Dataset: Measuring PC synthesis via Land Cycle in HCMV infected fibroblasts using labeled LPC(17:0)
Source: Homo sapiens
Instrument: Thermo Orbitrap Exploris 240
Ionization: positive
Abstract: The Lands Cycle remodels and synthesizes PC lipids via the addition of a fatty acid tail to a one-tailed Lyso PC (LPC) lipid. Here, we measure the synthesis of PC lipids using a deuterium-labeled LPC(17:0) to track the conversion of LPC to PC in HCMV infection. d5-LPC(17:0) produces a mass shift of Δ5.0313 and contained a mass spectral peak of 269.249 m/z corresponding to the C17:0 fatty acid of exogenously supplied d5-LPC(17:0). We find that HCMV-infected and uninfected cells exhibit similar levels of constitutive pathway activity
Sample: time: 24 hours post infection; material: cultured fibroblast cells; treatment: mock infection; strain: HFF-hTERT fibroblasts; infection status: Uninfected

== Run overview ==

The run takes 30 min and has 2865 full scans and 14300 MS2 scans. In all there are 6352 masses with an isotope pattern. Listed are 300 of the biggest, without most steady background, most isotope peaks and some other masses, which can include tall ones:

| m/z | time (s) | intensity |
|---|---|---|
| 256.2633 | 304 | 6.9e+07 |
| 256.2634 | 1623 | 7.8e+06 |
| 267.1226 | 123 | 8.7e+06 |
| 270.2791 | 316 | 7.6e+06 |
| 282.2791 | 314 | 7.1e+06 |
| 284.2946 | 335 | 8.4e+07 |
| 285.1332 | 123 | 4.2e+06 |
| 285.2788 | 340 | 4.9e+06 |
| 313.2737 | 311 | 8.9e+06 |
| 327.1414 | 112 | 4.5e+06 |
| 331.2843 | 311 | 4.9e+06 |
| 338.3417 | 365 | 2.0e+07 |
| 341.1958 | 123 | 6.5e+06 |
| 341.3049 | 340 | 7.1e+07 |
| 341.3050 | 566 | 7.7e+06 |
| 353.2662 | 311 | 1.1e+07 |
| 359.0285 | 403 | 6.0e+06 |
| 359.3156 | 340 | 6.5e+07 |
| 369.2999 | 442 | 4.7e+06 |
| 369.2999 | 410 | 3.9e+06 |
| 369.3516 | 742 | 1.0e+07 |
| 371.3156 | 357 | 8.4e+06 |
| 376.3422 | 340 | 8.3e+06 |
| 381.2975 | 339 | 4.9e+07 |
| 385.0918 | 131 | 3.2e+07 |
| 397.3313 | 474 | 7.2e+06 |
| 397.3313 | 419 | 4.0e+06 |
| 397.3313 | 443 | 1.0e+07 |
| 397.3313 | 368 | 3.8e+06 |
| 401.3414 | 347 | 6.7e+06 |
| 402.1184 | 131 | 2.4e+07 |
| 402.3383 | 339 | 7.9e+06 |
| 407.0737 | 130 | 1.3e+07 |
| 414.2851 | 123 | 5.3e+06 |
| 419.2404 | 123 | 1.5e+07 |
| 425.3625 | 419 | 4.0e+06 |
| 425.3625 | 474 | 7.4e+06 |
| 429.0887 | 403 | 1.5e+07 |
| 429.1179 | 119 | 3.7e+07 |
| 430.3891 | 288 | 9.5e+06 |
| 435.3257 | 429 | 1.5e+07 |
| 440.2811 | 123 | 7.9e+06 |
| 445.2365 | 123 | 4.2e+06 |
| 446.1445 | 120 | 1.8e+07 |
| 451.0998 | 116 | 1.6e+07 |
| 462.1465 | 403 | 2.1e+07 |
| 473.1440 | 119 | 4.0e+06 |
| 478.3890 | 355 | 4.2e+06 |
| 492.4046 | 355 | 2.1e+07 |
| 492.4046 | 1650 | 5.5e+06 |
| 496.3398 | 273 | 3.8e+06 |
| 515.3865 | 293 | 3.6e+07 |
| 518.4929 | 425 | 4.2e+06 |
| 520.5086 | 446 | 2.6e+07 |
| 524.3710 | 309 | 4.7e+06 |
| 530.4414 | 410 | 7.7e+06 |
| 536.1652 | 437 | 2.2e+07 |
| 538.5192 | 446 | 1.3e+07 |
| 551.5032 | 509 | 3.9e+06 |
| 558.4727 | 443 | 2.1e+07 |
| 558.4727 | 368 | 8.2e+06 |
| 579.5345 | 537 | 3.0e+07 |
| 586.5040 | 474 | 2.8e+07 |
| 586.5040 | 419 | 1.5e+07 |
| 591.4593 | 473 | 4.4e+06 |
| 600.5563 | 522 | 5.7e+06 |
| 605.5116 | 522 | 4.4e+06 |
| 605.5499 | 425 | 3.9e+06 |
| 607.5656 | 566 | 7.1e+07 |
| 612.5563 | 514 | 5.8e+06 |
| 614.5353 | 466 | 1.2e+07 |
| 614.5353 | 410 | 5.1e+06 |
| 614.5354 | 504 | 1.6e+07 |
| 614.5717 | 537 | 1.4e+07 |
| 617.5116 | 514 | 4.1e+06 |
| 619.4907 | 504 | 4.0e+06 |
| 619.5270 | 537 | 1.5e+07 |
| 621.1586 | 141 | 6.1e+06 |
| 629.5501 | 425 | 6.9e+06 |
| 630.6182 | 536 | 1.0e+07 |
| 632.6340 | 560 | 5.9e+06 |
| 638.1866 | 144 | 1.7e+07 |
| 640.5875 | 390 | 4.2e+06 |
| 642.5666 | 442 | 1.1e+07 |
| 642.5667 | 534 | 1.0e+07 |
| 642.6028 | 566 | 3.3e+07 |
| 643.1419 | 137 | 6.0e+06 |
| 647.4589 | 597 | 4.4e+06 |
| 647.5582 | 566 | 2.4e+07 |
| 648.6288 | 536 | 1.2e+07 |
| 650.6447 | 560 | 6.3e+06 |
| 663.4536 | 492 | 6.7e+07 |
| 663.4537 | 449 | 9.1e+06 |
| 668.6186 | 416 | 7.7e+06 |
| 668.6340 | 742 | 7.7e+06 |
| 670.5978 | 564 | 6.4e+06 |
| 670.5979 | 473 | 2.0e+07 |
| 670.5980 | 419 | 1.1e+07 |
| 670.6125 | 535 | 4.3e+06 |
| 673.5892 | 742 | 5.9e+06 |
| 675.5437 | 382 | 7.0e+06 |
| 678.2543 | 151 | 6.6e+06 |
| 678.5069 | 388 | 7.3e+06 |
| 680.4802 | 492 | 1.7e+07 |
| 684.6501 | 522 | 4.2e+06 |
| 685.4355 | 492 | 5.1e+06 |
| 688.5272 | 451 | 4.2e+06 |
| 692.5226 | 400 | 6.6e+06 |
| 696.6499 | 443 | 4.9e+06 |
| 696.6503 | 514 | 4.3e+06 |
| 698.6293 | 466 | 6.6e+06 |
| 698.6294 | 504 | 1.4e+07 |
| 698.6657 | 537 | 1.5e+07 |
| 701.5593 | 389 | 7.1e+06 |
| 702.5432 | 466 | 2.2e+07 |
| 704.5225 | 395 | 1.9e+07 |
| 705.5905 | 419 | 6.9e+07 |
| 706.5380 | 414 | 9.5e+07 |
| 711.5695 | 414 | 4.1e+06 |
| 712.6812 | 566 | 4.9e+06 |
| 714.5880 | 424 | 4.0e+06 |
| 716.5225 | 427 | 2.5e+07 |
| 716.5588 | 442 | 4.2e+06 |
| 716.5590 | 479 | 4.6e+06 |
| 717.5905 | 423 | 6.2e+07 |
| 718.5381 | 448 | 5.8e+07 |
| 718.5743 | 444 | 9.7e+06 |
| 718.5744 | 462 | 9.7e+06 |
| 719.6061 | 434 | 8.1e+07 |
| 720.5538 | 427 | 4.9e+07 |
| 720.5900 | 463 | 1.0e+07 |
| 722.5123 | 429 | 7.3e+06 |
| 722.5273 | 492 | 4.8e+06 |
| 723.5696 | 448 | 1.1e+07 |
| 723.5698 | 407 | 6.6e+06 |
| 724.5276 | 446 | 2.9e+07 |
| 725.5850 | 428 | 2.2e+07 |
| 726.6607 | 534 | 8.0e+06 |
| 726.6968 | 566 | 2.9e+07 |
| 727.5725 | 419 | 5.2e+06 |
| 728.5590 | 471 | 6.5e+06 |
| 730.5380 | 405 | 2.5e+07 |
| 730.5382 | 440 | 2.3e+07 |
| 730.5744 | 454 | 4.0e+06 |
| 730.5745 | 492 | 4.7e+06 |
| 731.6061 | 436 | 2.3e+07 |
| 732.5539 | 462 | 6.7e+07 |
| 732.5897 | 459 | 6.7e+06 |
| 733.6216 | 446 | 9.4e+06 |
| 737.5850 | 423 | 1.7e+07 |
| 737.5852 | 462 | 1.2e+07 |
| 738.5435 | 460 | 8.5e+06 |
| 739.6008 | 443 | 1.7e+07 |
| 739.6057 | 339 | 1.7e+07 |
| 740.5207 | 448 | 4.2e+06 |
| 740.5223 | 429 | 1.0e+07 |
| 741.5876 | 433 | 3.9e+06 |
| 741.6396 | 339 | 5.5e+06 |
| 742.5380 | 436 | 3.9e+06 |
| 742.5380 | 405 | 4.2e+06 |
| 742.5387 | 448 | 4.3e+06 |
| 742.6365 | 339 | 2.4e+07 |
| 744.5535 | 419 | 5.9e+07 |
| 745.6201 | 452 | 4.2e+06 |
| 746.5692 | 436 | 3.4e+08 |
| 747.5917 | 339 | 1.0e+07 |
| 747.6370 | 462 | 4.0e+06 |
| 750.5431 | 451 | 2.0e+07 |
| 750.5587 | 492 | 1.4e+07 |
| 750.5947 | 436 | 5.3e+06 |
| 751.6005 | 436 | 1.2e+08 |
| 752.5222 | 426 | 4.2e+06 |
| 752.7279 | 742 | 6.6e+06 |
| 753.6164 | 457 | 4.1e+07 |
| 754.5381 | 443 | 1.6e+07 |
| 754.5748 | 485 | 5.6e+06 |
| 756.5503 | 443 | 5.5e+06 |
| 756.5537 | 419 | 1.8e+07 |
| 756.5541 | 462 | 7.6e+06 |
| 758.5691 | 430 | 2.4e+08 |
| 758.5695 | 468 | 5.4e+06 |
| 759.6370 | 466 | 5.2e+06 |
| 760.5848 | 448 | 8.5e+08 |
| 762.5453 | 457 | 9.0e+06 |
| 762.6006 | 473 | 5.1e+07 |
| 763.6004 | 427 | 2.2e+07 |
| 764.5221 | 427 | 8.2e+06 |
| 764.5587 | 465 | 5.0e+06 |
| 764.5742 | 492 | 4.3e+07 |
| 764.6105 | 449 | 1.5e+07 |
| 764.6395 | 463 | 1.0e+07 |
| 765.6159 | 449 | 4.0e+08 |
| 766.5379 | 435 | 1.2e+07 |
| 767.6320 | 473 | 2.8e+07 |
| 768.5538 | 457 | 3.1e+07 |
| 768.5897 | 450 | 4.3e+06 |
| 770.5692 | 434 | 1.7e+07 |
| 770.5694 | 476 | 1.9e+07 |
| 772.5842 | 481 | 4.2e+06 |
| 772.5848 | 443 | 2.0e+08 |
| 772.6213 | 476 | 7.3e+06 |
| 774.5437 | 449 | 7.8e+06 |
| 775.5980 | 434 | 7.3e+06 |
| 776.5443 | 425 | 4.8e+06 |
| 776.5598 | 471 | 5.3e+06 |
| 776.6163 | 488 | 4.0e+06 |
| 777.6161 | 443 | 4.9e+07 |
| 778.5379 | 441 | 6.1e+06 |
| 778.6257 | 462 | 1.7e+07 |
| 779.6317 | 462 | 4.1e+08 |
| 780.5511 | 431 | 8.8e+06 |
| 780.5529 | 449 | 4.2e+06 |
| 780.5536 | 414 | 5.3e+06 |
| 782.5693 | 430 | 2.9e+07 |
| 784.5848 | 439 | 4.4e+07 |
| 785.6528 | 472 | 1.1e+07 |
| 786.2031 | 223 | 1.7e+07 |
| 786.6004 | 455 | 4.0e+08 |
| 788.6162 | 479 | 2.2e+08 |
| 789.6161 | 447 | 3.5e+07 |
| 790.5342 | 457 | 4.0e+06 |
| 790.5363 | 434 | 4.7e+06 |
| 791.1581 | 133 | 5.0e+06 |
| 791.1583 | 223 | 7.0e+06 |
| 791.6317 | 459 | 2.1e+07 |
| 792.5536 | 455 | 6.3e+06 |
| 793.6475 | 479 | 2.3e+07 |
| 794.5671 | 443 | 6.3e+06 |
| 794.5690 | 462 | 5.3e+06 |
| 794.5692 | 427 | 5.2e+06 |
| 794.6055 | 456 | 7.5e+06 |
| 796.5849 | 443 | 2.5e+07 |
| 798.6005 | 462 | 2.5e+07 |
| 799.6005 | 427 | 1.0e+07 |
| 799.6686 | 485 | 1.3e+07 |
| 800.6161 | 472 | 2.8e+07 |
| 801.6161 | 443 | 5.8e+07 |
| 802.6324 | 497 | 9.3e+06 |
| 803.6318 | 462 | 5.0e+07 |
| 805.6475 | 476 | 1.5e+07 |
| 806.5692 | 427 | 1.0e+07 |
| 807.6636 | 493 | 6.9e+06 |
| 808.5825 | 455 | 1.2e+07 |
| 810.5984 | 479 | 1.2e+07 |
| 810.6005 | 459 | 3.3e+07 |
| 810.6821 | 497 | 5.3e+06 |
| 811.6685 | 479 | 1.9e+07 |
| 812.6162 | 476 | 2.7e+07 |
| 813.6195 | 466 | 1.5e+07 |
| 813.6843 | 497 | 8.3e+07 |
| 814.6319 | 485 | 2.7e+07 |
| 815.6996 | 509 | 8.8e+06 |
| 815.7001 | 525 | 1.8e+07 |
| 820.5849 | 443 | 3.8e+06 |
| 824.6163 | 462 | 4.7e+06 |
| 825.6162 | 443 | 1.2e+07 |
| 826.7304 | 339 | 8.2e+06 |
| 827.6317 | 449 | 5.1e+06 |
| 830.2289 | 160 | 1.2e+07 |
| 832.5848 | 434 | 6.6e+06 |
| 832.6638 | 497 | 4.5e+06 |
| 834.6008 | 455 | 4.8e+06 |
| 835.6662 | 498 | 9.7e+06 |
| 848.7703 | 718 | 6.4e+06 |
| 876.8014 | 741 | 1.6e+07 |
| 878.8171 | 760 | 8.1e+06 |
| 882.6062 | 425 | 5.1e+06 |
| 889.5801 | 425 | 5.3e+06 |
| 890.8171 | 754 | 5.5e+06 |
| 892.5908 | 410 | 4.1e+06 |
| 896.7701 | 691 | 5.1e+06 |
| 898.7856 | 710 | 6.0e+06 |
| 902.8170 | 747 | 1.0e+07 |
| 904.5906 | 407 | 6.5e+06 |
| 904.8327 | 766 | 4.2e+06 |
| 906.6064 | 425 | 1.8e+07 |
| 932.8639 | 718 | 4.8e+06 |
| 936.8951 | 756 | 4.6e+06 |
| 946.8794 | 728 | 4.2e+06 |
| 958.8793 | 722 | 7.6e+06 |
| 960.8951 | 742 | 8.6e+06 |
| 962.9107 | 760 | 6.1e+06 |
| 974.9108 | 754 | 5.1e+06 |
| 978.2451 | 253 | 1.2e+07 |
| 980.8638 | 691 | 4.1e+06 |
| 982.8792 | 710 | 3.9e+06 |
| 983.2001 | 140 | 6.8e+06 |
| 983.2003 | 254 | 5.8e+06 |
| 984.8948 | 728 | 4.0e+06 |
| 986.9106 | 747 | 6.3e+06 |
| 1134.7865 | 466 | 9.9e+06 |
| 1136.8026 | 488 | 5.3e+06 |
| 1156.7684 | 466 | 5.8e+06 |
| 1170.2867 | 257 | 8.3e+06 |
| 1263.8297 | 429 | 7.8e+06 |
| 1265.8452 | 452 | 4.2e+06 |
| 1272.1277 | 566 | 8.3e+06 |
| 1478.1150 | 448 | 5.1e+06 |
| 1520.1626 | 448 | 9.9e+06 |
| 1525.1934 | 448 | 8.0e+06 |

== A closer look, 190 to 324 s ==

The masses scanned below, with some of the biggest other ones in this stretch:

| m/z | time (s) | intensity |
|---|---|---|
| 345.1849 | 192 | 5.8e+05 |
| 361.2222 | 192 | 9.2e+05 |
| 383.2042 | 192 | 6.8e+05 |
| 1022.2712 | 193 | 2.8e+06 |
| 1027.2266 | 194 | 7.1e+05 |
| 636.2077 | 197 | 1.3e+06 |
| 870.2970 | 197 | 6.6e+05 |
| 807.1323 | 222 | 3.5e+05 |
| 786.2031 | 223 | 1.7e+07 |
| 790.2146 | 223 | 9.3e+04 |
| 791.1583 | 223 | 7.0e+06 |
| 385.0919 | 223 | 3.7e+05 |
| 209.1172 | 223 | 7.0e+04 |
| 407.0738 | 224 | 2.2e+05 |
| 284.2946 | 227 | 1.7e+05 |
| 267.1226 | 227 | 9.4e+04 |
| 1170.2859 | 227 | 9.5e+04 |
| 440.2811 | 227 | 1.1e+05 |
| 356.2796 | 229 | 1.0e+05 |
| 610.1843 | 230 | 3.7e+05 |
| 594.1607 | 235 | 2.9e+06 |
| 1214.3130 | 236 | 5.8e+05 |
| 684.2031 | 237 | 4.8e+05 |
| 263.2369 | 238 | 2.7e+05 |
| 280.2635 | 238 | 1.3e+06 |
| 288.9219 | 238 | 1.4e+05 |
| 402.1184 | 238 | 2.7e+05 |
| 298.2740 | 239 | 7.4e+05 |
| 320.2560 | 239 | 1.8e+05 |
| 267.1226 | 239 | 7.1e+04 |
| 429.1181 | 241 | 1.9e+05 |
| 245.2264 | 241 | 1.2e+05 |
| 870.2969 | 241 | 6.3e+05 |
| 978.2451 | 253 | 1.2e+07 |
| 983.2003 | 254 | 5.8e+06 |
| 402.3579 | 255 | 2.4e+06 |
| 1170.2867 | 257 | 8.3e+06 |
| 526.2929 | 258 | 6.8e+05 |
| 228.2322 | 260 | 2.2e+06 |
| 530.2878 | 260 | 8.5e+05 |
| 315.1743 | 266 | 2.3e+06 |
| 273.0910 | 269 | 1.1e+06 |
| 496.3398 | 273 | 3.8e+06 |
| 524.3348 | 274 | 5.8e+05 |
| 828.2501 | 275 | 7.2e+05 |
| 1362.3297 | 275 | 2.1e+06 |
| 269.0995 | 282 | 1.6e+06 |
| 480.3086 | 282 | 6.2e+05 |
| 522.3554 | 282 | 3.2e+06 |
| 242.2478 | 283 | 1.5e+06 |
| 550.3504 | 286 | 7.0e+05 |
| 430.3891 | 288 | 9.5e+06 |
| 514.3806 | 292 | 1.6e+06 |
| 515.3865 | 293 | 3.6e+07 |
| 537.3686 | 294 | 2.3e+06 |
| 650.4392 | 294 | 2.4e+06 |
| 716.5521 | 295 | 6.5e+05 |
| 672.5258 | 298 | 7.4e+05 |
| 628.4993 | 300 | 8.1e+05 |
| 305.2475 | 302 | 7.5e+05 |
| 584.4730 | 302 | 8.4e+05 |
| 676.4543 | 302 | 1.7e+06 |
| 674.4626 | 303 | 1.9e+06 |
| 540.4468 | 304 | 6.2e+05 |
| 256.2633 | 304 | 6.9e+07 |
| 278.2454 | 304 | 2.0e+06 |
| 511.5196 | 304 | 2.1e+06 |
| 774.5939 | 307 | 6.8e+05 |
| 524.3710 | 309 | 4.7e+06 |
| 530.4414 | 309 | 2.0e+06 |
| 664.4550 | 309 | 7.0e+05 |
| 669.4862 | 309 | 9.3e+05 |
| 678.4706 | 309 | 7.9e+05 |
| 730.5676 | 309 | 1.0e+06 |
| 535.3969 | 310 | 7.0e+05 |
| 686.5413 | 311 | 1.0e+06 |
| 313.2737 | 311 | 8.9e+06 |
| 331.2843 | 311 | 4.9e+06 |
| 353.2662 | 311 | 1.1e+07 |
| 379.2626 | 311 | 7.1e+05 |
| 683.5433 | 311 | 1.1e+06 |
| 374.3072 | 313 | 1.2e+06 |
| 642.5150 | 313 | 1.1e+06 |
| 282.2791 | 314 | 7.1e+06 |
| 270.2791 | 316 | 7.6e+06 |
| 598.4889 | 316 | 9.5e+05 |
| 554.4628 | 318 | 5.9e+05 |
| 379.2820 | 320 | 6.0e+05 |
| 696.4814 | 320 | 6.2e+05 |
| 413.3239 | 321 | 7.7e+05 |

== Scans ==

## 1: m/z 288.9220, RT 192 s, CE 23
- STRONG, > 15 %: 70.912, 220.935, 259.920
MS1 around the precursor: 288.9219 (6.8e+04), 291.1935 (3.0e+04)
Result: Reads as inorganic or metal-containing ion. A better scan would help confirm this. Confidence 0.78.

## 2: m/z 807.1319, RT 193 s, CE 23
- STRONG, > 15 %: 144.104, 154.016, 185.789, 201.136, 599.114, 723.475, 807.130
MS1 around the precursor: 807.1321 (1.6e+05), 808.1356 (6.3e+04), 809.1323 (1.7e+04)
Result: Tentative composition C40H32KO16+. This ion alone may not settle the call.

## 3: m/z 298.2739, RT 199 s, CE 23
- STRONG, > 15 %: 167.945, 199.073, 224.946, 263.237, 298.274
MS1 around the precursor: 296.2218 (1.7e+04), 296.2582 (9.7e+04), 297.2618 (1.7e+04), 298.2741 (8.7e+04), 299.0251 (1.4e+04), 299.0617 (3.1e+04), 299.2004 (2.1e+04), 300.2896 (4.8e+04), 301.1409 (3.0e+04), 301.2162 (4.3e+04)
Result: Tentative composition C18H36NO2+.

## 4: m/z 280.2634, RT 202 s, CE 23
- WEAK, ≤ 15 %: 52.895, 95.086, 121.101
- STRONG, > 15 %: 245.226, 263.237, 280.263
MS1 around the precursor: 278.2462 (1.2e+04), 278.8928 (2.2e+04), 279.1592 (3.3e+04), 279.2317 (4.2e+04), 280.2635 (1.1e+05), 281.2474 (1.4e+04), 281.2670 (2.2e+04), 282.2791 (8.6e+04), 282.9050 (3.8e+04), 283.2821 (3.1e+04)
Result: Ion formula C18H34NO+; adduct and structure open. Confidence 1.00.
Fragment ions:
- 280.263 precursor
- 263.237 C18H31O+ (NH3 lost)
- 245.226 C18H29+ (H2O + NH3 lost)
- 121.101 C9H13+ (C9H21NO lost)
- 95.086 C7H11+ (C11H23NO lost)

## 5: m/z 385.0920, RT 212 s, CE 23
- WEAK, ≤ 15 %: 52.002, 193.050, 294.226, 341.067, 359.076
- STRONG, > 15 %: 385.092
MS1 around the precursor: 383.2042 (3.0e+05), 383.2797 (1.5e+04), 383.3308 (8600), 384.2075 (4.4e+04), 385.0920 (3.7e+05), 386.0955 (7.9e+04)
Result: Tentatively O=C1OCCOC(=O)c2ccc(cc2)C(=O)OCCOC(=O)c2ccc1cc2 (C20H16O8, [M+H]+). A better scan would help confirm this. Confidence 0.57.
Structure candidates for C20H16O8 [M+H]+, most likely first:
- 0.57 O=C1OCCOC(=O)c2ccc(cc2)C(=O)OCCOC(=O)c2ccc1cc2
- 0.03 O=C1OCCOC(=O)c2cccc(c2)C(=O)OCCOC(=O)c2cccc1c2
- 0.40 other
Fragment ions:
- 385.092 precursor
- 359.076 C18H15O8+ (C2H2 lost)
- 193.050 C10H9O4+ (C10H8O4 lost)

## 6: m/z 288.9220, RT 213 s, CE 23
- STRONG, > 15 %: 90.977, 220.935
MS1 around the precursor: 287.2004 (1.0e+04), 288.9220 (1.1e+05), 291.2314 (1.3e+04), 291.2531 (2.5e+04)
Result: Reads as inorganic or metal-containing ion. A better scan would help confirm this. Confidence 0.78.

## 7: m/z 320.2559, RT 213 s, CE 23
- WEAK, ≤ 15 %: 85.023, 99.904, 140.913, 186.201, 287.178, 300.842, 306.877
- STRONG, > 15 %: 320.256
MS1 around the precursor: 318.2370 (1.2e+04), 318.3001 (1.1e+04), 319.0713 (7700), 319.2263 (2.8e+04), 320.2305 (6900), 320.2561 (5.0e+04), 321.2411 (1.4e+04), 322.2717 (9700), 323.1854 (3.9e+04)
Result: Ion formula C18H35NNaO2+; adduct and structure open. This ion alone may not settle the call.

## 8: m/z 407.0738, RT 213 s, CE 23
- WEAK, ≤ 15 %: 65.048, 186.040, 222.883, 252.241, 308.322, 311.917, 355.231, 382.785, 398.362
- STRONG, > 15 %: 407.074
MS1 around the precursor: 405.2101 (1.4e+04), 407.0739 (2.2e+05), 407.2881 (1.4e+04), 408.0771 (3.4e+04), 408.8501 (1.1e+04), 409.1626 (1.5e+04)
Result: Tentative composition C20H16NaO8+. This ion alone may not settle the call.

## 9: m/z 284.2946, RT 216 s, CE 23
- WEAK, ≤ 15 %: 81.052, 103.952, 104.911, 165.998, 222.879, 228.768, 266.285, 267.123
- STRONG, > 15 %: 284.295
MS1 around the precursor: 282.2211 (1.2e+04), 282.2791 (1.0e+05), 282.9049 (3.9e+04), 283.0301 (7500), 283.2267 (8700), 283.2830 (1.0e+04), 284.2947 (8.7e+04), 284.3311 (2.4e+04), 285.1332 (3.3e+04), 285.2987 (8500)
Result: Ion formula C18H38NO+; adduct and structure open.

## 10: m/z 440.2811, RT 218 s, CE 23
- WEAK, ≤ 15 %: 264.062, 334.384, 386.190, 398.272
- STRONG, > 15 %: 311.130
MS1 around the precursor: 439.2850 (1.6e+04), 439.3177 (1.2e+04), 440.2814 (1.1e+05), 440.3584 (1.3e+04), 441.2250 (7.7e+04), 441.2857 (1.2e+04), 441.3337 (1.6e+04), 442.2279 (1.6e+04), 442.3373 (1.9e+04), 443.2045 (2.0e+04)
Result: No formula scored well. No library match.

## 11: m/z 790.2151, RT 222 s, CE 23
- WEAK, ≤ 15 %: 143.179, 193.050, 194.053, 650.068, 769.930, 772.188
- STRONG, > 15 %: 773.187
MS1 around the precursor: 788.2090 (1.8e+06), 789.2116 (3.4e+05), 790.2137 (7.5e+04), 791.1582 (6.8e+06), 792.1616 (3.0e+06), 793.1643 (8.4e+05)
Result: Neutral losses: NH3 to 773.187. No formula scored well. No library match.

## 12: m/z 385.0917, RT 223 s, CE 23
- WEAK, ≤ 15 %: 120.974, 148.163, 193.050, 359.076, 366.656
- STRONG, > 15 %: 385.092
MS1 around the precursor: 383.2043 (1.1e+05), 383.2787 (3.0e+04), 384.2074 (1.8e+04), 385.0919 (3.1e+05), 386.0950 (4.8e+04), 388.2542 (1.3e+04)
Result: Tentative composition C20H17O8+. A better scan would help confirm this. Confidence 0.85.
Fragment ions:
- 385.092 precursor
- 359.076 C18H15O8+ (C2H2 lost)
- 193.050 C10H9O4+ (C10H8O4 lost)

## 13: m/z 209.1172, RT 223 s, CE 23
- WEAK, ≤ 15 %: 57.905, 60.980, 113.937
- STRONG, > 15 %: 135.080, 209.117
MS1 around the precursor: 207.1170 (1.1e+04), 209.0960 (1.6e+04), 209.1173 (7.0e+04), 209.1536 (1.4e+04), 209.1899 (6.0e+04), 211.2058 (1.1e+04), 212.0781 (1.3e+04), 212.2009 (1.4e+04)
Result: Ion C12H17O3+, likely [M+H]+ of C12H16O3; structure open. Confidence 0.72. The spectrum may be mixed.
Fragment ions:
- 209.117 precursor
- 135.080 C9H11O+ (C3H6O2 lost)

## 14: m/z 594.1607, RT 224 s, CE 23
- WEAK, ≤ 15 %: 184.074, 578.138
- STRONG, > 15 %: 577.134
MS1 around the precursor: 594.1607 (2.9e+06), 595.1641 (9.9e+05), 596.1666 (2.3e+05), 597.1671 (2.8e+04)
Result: Tentative composition C30H28NO12+. Confidence 0.72.
Fragment ions:
- 577.134 C30H25O12+ (NH3 lost)

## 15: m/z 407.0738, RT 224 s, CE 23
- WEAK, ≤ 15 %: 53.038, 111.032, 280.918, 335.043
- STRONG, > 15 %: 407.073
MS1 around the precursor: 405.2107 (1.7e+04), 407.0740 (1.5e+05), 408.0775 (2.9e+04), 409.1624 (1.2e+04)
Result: Tentative composition C20H16NaO8+. This ion alone may not settle the call.

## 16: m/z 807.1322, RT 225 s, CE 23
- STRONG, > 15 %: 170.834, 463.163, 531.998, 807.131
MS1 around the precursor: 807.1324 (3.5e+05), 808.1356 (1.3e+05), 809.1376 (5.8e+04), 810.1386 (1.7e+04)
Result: Tentative composition C40H32KO16+. This ion alone may not settle the call.

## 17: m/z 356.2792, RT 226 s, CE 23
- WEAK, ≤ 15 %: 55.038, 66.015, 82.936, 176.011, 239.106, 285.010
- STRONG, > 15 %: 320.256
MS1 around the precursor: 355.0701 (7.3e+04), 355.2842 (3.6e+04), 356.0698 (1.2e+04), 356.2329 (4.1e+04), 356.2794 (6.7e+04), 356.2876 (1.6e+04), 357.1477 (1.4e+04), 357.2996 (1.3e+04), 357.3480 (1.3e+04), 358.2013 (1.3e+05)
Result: Tentative composition C20H38NO4+. A better scan would help confirm this. The spectrum may be mixed.

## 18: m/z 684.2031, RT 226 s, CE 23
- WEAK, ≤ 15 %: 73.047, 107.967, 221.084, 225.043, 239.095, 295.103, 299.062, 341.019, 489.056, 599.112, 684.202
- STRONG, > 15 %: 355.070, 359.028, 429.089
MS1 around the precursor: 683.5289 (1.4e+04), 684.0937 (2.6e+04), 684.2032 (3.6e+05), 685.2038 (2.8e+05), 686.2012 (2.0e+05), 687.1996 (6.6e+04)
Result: Reads as siloxane background ion. Confidence 0.95.

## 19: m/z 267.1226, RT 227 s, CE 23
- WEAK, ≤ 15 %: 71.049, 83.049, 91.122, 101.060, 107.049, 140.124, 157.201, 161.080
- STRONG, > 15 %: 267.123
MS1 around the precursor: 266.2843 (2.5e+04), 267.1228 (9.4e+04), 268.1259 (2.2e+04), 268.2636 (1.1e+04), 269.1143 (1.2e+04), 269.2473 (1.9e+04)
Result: Ion formula C14H19O5+; adduct and structure open. Confidence 0.99.
Fragment ions:
- 267.123 precursor
- 161.080 C7H13O4+ (C7H6O lost)
- 107.049 C7H7O+ (C7H12O4 lost)
- 101.060 C5H9O2+ (C9H10O3 lost)
- 83.049 C5H7O+ (C9H12O4 lost)
- 71.049 C4H7O+ (C10H12O4 lost)

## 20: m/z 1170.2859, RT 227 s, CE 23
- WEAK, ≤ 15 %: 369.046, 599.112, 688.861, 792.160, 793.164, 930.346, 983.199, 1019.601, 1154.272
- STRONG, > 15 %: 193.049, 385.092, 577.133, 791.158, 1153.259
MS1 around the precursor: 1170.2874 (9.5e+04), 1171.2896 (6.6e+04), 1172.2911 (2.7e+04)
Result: Tentatively O=C1OCCOC(=O)c2ccc(cc2)C(=O)OCCOC(=O)c2ccc(cc2)C(=O)OCCOC(=O)c2ccc(cc2)C(=O)OCCOC(=O)c2ccc(cc2)C(=O)OCCOC(=O)c2ccc(cc2)C(=O)OCCOC(=O)c2ccc1cc2 (C60H48O24, [M+NH4]+). Confidence 0.64.
Structure candidates for C60H48O24 [M+NH4]+, most likely first:
- 0.64 O=C1OCCOC(=O)c2ccc(cc2)C(=O)OCCOC(=O)c2ccc(cc2)C(=O)OCCOC(=O)c2ccc(cc2)C(=O)OCCOC(=O)c2ccc(cc2)C(=O)OCCOC(=O)c2ccc(cc2)C(=O)OCCOC(=O)c2ccc1cc2
- 0.36 other
Fragment ions:
- 1153.259 C60H49O24+ (NH3 lost)
- 791.158 C42H31O16+
- 385.092 C20H17O8+
- 369.046 C15H13O11+
- 193.049 C10H9O4+

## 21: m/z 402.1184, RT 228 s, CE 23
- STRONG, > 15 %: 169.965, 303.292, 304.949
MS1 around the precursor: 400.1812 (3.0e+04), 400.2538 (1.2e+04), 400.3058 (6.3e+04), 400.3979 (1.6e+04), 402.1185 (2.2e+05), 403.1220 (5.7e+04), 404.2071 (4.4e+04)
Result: Tentative composition C20H20NO8+. This ion alone may not settle the call. Much of the strong signal is not assigned to this ion.

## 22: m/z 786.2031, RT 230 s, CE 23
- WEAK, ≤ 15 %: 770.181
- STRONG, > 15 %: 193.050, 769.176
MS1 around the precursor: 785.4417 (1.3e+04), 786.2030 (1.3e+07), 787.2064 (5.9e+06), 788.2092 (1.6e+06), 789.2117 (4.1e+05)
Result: This mass peaks at the same time as that of scan 2, and together they fit one molecule, C40H32O16, as [M+K]+ there and [M+NH4]+ here. [M+NH4]+ of C40H32O16, probably O=C1OCCOC(=O)c2ccc(cc2)C(=O)OCCOC(=O)c2ccc(cc2)C(=O)OCCOC(=O)c2ccc(cc2)C(=O)OCCOC(=O)c2ccc1cc2. Confidence 0.72.
Structure candidates for C40H32O16 [M+NH4]+, most likely first:
- 0.72 O=C1OCCOC(=O)c2ccc(cc2)C(=O)OCCOC(=O)c2ccc(cc2)C(=O)OCCOC(=O)c2ccc(cc2)C(=O)OCCOC(=O)c2ccc1cc2
- 0.28 other
Fragment ions:
- 769.176 C40H33O16+ (NH3 lost)
- 193.050 C10H9O4+

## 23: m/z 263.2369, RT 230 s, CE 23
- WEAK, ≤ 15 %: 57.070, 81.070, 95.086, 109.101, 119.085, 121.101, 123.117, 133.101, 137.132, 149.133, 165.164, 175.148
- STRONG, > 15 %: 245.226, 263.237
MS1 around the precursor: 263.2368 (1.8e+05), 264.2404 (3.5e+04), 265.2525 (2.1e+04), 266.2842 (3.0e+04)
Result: This mass peaks at the same time as that of scan 3, whose fragments include this mass, so it may be a piece formed before the scan. From this scan alone: Ion formula C18H31O+; adduct and structure open. Confidence 1.00. Class: Fatty Acyls.
Fragment ions:
- 263.237 precursor
- 245.226 C18H29+ (H2O lost)
- 175.148 C13H19+ (C5H12O lost)
- 165.164 C12H21+ (C6H10O lost)
- 149.133 C11H17+ (C7H14O lost)
- 137.132 C10H17+ (C8H14O lost)
- 133.101 C10H13+ (C8H18O lost)
- 123.117 C9H15+ (C9H16O lost)
- 121.101 C9H13+ (C9H18O lost)
- 119.085 C9H11+ (C9H20O lost)
- 109.101 C8H13+ (C10H18O lost)
- 95.086 C7H11+ (C11H20O lost)
- 81.070 C6H9+ (C12H22O lost)
- 57.070 C4H9+

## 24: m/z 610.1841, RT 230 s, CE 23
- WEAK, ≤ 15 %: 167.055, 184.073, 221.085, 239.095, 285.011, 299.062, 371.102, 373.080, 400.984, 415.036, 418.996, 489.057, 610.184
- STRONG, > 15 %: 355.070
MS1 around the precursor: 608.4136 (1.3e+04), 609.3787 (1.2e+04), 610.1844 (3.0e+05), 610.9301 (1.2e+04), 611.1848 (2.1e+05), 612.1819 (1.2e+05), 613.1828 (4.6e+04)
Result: Reads as siloxane background ion. Confidence 0.95.

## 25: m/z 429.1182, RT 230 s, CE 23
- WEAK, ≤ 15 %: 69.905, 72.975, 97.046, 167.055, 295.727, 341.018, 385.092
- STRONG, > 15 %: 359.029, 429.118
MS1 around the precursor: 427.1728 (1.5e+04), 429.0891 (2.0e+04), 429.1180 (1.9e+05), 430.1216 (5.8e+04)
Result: Reads as siloxane background ion. Confidence 0.95.

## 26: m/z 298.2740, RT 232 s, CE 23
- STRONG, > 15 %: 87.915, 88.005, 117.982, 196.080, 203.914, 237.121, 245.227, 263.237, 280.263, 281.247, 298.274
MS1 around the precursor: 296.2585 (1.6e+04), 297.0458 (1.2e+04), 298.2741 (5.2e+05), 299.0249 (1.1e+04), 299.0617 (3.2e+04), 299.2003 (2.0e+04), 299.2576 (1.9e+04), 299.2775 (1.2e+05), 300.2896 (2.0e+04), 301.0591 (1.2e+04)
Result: Ion formula C18H36NO2+; adduct and structure open. Confidence 1.00.
Fragment ions:
- 298.274 precursor
- 281.247 C18H33O2+ (NH3 lost)
- 280.263 C18H34NO+ (H2O lost)
- 263.237 C18H31O+ (H2O + NH3 lost)
- 245.227 C18H29+ (2 H2O + NH3 lost)

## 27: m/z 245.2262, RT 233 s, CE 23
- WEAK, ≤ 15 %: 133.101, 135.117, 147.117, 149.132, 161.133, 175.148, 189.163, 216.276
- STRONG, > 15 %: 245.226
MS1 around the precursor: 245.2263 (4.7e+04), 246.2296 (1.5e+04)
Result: This mass peaks at the same time as that of scan 4, and together they fit one molecule, C18H30O, as [M+NH4]+ there and [M+H-H2O]+ here. The ion is then C18H29+.
Fragment ions:
- 245.226 precursor
- 189.163 C14H21+ (C4H8 lost)
- 175.148 C13H19+ (C5H10 lost)
- 161.133 C12H17+ (C6H12 lost)
- 149.132 C11H17+ (C7H12 lost)
- 147.117 C11H15+ (C7H14 lost)
- 135.117 C10H15+ (C8H14 lost)
- 133.101 C10H13+ (C8H16 lost)

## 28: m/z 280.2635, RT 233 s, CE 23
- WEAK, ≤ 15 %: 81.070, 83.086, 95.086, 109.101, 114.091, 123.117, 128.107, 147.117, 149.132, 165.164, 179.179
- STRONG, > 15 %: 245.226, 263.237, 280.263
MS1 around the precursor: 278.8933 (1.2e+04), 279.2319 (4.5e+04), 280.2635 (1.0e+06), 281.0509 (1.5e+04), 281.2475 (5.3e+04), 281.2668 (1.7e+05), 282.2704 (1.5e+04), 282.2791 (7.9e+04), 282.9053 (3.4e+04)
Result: Comes out with scan 26, whose fragments include this mass, so it may be a piece broken off in the ion source. Without that clue: Ion formula C18H34NO+; adduct and structure open. Confidence 1.00.
Fragment ions:
- 280.263 precursor
- 263.237 C18H31O+ (NH3 lost)
- 245.226 C18H29+ (H2O + NH3 lost)
- 179.179 C13H23+ (C5H11NO lost)
- 165.164 C12H21+ (C6H13NO lost)
- 149.132 C11H17+ (C7H17NO lost)
- 147.117 C11H15+
- 128.107 C7H14NO+ (C11H20 lost)
- 123.117 C9H15+ (C9H19NO lost)
- 114.091 C6H12NO+ (C12H22 lost)
- 109.101 C8H13+ (C10H21NO lost)
- 95.086 C7H11+ (C11H23NO lost)
- 83.086 C6H11+ (C12H23NO lost)
- 81.070 C6H9+ (C12H25NO lost)

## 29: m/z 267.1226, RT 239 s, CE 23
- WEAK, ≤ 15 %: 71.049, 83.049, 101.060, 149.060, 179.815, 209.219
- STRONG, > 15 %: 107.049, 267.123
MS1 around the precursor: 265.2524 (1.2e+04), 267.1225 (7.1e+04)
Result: Ion formula C14H19O5+; adduct and structure open. Confidence 0.99.
Fragment ions:
- 267.123 precursor
- 149.060 C9H9O2+ (C5H10O3 lost)
- 107.049 C7H7O+ (C7H12O4 lost)
- 101.060 C5H9O2+ (C9H10O3 lost)
- 83.049 C5H7O+ (C9H12O4 lost)
- 71.049 C4H7O+ (C10H12O4 lost)

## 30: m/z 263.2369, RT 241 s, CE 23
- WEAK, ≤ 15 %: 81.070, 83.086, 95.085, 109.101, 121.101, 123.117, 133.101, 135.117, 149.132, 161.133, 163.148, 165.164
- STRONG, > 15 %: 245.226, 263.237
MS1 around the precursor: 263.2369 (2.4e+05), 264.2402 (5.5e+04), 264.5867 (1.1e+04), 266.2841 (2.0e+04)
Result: This mass peaks at the same time as that of scan 3, which has this ion among its fragments, so it may be a piece formed before the scan. Without that clue: Ion formula C18H31O+; adduct and structure open. Confidence 1.00. Class: Fatty Acyls.
Fragment ions:
- 263.237 precursor
- 245.226 C18H29+ (H2O lost)
- 165.164 C12H21+ (C6H10O lost)
- 163.148 C12H19+ (C6H12O lost)
- 161.133 C12H17+ (C6H14O lost)
- 149.132 C11H17+ (C7H14O lost)
- 135.117 C10H15+ (C8H16O lost)
- 133.101 C10H13+ (C8H18O lost)
- 123.117 C9H15+ (C9H16O lost)
- 121.101 C9H13+ (C9H18O lost)
- 109.101 C8H13+ (C10H18O lost)
- 95.085 C7H11+ (C11H20O lost)
- 83.086 C6H11+ (C12H20O lost)
- 81.070 C6H9+ (C12H22O lost)

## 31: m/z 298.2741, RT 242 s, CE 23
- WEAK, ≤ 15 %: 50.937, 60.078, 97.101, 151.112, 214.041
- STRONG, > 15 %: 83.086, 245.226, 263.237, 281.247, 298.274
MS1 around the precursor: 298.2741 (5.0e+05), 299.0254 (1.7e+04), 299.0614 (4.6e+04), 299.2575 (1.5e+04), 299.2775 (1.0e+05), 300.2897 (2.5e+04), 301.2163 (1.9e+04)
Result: Ion formula C18H36NO2+; adduct and structure open. Confidence 0.98.
Structure candidates for C18H32O2 [M+NH4]+, most likely first:
- 0.24 5-(Tetradec-5-en-1-yl)oxolan-2-one, CCCCCCCCC=CCCCCC1CCC(=O)O1
- 0.06 6-[(Z)-tridec-4-enyl]oxan-2-one, CCCCCCCCC=CCCCC1CCCC(=O)O1
- 0.05 7-[(2S)-2-octylcyclopropylidene]heptanoic acid, CCCCCCCCC1CC1=CCCCCCC(=O)O
- 0.65 other
Fragment ions:
- 298.274 precursor
- 281.247 C18H33O2+ (NH3 lost)
- 263.237 C18H31O+ (H2O + NH3 lost)
- 245.226 C18H29+ (2 H2O + NH3 lost)
- 151.112 C10H15O+
- 97.101 C7H13+
- 83.086 C6H11+

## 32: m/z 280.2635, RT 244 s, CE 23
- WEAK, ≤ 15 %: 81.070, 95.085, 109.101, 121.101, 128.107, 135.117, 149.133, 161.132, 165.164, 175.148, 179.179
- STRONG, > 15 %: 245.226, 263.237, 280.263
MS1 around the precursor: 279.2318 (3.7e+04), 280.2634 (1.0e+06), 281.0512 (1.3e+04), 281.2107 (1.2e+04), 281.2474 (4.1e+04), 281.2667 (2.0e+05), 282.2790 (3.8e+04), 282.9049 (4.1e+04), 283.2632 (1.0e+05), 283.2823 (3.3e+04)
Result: This mass peaks at the same time as that of scan 26, whose fragments include this mass, so it may be a piece broken off in the ion source. Going by this scan only: Ion formula C18H34NO+; adduct and structure open. Confidence 1.00.
Fragment ions:
- 280.263 precursor
- 263.237 C18H31O+ (NH3 lost)
- 245.226 C18H29+ (H2O + NH3 lost)
- 179.179 C13H23+ (C5H11NO lost)
- 165.164 C12H21+ (C6H13NO lost)
- 149.133 C11H17+ (C7H17NO lost)
- 135.117 C10H15+ (C8H19NO lost)
- 128.107 C7H14NO+ (C11H20 lost)
- 121.101 C9H13+ (C9H21NO lost)
- 109.101 C8H13+ (C10H21NO lost)
- 95.085 C7H11+ (C11H23NO lost)
- 81.070 C6H9+ (C12H25NO lost)

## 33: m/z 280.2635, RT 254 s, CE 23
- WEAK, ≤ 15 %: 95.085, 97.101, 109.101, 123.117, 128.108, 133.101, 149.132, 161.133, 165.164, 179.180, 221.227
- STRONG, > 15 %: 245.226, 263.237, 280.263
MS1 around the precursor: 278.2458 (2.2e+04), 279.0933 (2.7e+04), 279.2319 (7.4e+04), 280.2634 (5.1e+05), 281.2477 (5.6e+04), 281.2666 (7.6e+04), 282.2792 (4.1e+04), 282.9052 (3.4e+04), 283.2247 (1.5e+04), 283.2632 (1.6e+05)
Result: This mass peaks at the same time as that of scan 26, whose fragments include this mass, so it may be a piece formed before the scan. Going by this scan only: Ion formula C18H34NO+; adduct and structure open. Confidence 1.00.
Fragment ions:
- 280.263 precursor
- 263.237 C18H31O+ (NH3 lost)
- 245.226 C18H29+ (H2O + NH3 lost)
- 221.227 C16H29+ (C2H5NO lost)
- 179.180 C13H23+ (C5H11NO lost)
- 165.164 C12H21+ (C6H13NO lost)
- 149.132 C11H17+ (C7H17NO lost)
- 133.101 C10H13+
- 128.108 C7H14NO+ (C11H20 lost)
- 123.117 C9H15+ (C9H19NO lost)
- 109.101 C8H13+ (C10H21NO lost)
- 97.101 C7H13+ (C11H21NO lost)
- 95.085 C7H11+ (C11H23NO lost)

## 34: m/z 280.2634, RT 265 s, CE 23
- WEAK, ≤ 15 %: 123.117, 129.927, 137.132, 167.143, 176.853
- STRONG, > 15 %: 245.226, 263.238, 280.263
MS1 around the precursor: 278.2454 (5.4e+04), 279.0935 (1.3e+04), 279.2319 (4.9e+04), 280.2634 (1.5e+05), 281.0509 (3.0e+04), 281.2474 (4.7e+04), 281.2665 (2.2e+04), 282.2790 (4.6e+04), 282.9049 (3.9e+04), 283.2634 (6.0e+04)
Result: This mass peaks at the same time as that of scan 26, whose fragments include this mass, so it may be a piece formed before the scan. Without that clue: Ion formula C18H34NO+; adduct and structure open. Confidence 1.00.
Fragment ions:
- 280.263 precursor
- 263.238 C18H31O+ (NH3 lost)
- 245.226 C18H29+ (H2O + NH3 lost)
- 167.143 C11H19O+ (C7H15N lost)
- 137.132 C10H17+ (C8H17NO lost)
- 123.117 C9H15+ (C9H19NO lost)

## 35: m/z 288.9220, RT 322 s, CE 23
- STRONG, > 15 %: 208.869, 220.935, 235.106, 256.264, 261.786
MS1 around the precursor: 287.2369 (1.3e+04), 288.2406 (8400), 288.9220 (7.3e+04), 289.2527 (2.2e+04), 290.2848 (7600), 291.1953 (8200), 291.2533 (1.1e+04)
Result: Reads as inorganic or metal-containing ion. Confidence 0.65.

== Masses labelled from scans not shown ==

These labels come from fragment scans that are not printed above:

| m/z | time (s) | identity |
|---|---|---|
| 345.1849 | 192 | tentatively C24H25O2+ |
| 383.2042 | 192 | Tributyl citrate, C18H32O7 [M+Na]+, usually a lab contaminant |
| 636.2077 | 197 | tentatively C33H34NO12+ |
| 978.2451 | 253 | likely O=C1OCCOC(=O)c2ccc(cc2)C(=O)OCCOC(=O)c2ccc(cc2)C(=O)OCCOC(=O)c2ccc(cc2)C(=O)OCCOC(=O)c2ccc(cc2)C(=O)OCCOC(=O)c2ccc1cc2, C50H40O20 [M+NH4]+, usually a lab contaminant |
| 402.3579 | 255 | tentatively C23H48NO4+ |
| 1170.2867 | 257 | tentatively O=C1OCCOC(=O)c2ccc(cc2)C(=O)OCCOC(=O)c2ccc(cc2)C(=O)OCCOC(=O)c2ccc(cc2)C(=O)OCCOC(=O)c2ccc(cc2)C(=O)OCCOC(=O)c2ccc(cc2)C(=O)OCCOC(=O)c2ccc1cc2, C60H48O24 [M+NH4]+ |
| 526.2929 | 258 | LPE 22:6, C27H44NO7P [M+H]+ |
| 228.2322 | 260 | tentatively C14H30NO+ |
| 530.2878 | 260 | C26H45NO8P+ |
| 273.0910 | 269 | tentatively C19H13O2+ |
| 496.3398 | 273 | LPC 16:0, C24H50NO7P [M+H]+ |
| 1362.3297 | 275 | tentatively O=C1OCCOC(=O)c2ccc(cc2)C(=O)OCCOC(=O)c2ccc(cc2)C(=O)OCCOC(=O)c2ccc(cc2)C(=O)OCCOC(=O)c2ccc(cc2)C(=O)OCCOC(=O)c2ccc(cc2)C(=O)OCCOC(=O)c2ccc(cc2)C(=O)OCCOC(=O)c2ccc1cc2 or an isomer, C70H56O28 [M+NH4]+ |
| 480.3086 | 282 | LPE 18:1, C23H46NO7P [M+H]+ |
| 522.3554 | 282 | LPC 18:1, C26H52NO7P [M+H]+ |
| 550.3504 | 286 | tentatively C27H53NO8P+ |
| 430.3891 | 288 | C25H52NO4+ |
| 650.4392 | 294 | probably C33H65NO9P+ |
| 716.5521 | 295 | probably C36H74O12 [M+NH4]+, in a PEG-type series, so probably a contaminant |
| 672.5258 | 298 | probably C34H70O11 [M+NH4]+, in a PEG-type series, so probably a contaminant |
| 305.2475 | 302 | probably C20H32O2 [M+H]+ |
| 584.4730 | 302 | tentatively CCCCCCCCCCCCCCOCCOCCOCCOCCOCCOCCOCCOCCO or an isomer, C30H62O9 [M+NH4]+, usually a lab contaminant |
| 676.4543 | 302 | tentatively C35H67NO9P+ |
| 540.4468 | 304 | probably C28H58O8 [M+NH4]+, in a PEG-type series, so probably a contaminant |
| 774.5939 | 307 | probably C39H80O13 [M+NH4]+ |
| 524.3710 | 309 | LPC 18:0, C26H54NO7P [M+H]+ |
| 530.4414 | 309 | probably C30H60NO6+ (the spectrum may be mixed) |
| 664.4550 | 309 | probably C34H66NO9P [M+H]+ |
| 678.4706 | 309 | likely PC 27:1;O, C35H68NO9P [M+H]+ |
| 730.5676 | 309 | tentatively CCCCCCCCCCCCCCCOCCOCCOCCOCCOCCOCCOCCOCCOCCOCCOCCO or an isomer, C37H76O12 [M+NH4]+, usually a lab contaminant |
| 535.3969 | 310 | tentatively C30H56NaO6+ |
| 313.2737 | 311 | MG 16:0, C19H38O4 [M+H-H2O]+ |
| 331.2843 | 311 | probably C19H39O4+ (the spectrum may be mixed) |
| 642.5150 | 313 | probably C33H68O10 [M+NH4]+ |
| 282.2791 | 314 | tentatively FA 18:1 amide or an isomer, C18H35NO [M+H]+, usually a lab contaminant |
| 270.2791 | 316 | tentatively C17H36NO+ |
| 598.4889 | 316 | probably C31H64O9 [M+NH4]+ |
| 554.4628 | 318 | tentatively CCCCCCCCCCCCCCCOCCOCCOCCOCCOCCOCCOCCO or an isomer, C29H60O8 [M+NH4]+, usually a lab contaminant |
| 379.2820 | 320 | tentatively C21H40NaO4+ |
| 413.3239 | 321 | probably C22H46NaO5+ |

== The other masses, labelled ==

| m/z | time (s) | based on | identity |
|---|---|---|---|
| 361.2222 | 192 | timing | probably [M+H]+ of the molecule that gives 383.2042 (Tributyl citrate), usually a lab contaminant |
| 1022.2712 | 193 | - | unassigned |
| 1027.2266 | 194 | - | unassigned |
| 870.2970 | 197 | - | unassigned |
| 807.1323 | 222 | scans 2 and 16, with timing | probably [M+K]+ of the molecule that gives 786.2031 (C40H32O16), usually a lab contaminant |
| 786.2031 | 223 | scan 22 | likely O=C1OCCOC(=O)c2ccc(cc2)C(=O)OCCOC(=O)c2ccc(cc2)C(=O)OCCOC(=O)c2ccc(cc2)C(=O)OCCOC(=O)c2ccc1cc2, C40H32O16 [M+NH4]+, usually a lab contaminant |
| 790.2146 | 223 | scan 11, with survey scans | probably an isotope peak of 786.2031 |
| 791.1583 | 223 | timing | probably [M+Na]+ of the molecule that gives 786.2031 (C40H32O16), usually a lab contaminant |
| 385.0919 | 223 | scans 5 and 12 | tentatively O=C1OCCOC(=O)c2ccc(cc2)C(=O)OCCOC(=O)c2ccc1cc2, C20H16O8 [M+H]+, usually a lab contaminant |
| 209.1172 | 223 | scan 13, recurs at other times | probably C12H16O3 [M+H]+ (the spectrum may be mixed) (perhaps background, or a peak's tail) |
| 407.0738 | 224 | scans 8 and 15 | tentatively C20H16NaO8+ |
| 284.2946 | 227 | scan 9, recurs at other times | probably C18H38NO+ (perhaps background, or a peak's tail) |
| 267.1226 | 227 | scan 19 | C14H19O5+ |
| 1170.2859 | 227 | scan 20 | tentatively O=C1OCCOC(=O)c2ccc(cc2)C(=O)OCCOC(=O)c2ccc(cc2)C(=O)OCCOC(=O)c2ccc(cc2)C(=O)OCCOC(=O)c2ccc(cc2)C(=O)OCCOC(=O)c2ccc(cc2)C(=O)OCCOC(=O)c2ccc1cc2, C60H48O24 [M+NH4]+ |
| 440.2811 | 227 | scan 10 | unassigned |
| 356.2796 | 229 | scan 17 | tentatively C20H38NO4+ (the spectrum may be mixed) |
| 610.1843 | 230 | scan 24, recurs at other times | probably a siloxane background ion (perhaps background, or a peak's tail) |
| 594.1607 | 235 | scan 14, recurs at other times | tentatively C30H28NO12+ (perhaps background, or a peak's tail) |
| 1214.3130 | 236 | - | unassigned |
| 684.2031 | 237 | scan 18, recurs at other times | probably a siloxane background ion (perhaps background, or a peak's tail) |
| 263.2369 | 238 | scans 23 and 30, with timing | C18H31O+, probably an in-source fragment of the molecule that gives 298.2740 (tentatively C18H36NO2+) |
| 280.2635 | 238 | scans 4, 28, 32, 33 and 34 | C18H34NO+ |
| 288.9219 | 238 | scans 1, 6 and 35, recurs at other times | probably an inorganic or metal-containing ion (perhaps background, or a peak's tail) |
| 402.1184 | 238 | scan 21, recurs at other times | tentatively C20H20NO8+ (the spectrum may be mixed) (perhaps background, or a peak's tail) |
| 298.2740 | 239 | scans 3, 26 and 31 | tentatively C18H36NO2+ |
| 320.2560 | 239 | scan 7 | probably C18H35NNaO2+ |
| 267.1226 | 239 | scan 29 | C14H19O5+ |
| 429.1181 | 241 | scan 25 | probably a siloxane background ion |
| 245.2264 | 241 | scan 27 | C18H29+ |
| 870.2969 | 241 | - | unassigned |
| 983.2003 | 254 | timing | probably [M+Na]+ of the molecule that gives 978.2451 (C50H40O20), usually a lab contaminant |
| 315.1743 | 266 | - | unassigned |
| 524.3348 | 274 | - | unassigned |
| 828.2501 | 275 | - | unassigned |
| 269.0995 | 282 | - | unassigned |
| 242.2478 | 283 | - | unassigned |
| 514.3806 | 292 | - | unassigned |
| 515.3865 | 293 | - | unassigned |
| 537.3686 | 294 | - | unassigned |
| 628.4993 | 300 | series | likely a PEG-type polymer or detergent, in a series with steps of C2H4O |
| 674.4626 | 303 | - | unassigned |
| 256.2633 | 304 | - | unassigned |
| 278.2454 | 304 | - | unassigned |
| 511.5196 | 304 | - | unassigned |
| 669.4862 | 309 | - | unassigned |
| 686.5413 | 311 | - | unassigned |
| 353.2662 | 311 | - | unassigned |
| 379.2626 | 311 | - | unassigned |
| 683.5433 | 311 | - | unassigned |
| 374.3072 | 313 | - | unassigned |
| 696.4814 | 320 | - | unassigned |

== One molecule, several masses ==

- At 192 s, 2 masses probably come from one molecule, Tributyl citrate (C18H32O7), usually a lab contaminant: 383.2042 [M+Na]+ and 361.2222 [M+H]+.
- At 223 s, 3 masses probably come from one molecule, likely O=C1OCCOC(=O)c2ccc(cc2)C(=O)OCCOC(=O)c2ccc(cc2)C(=O)OCCOC(=O)c2ccc(cc2)C(=O)OCCOC(=O)c2ccc1cc2 (C40H32O16), usually a lab contaminant: 786.2031 [M+NH4]+, 791.1583 [M+Na]+ and 807.1323 [M+K]+.
- At 253 s, 2 masses probably come from one molecule, likely O=C1OCCOC(=O)c2ccc(cc2)C(=O)OCCOC(=O)c2ccc(cc2)C(=O)OCCOC(=O)c2ccc(cc2)C(=O)OCCOC(=O)c2ccc(cc2)C(=O)OCCOC(=O)c2ccc1cc2 (C50H40O20), usually a lab contaminant: 978.2451 [M+NH4]+ and 983.2003 [M+Na]+.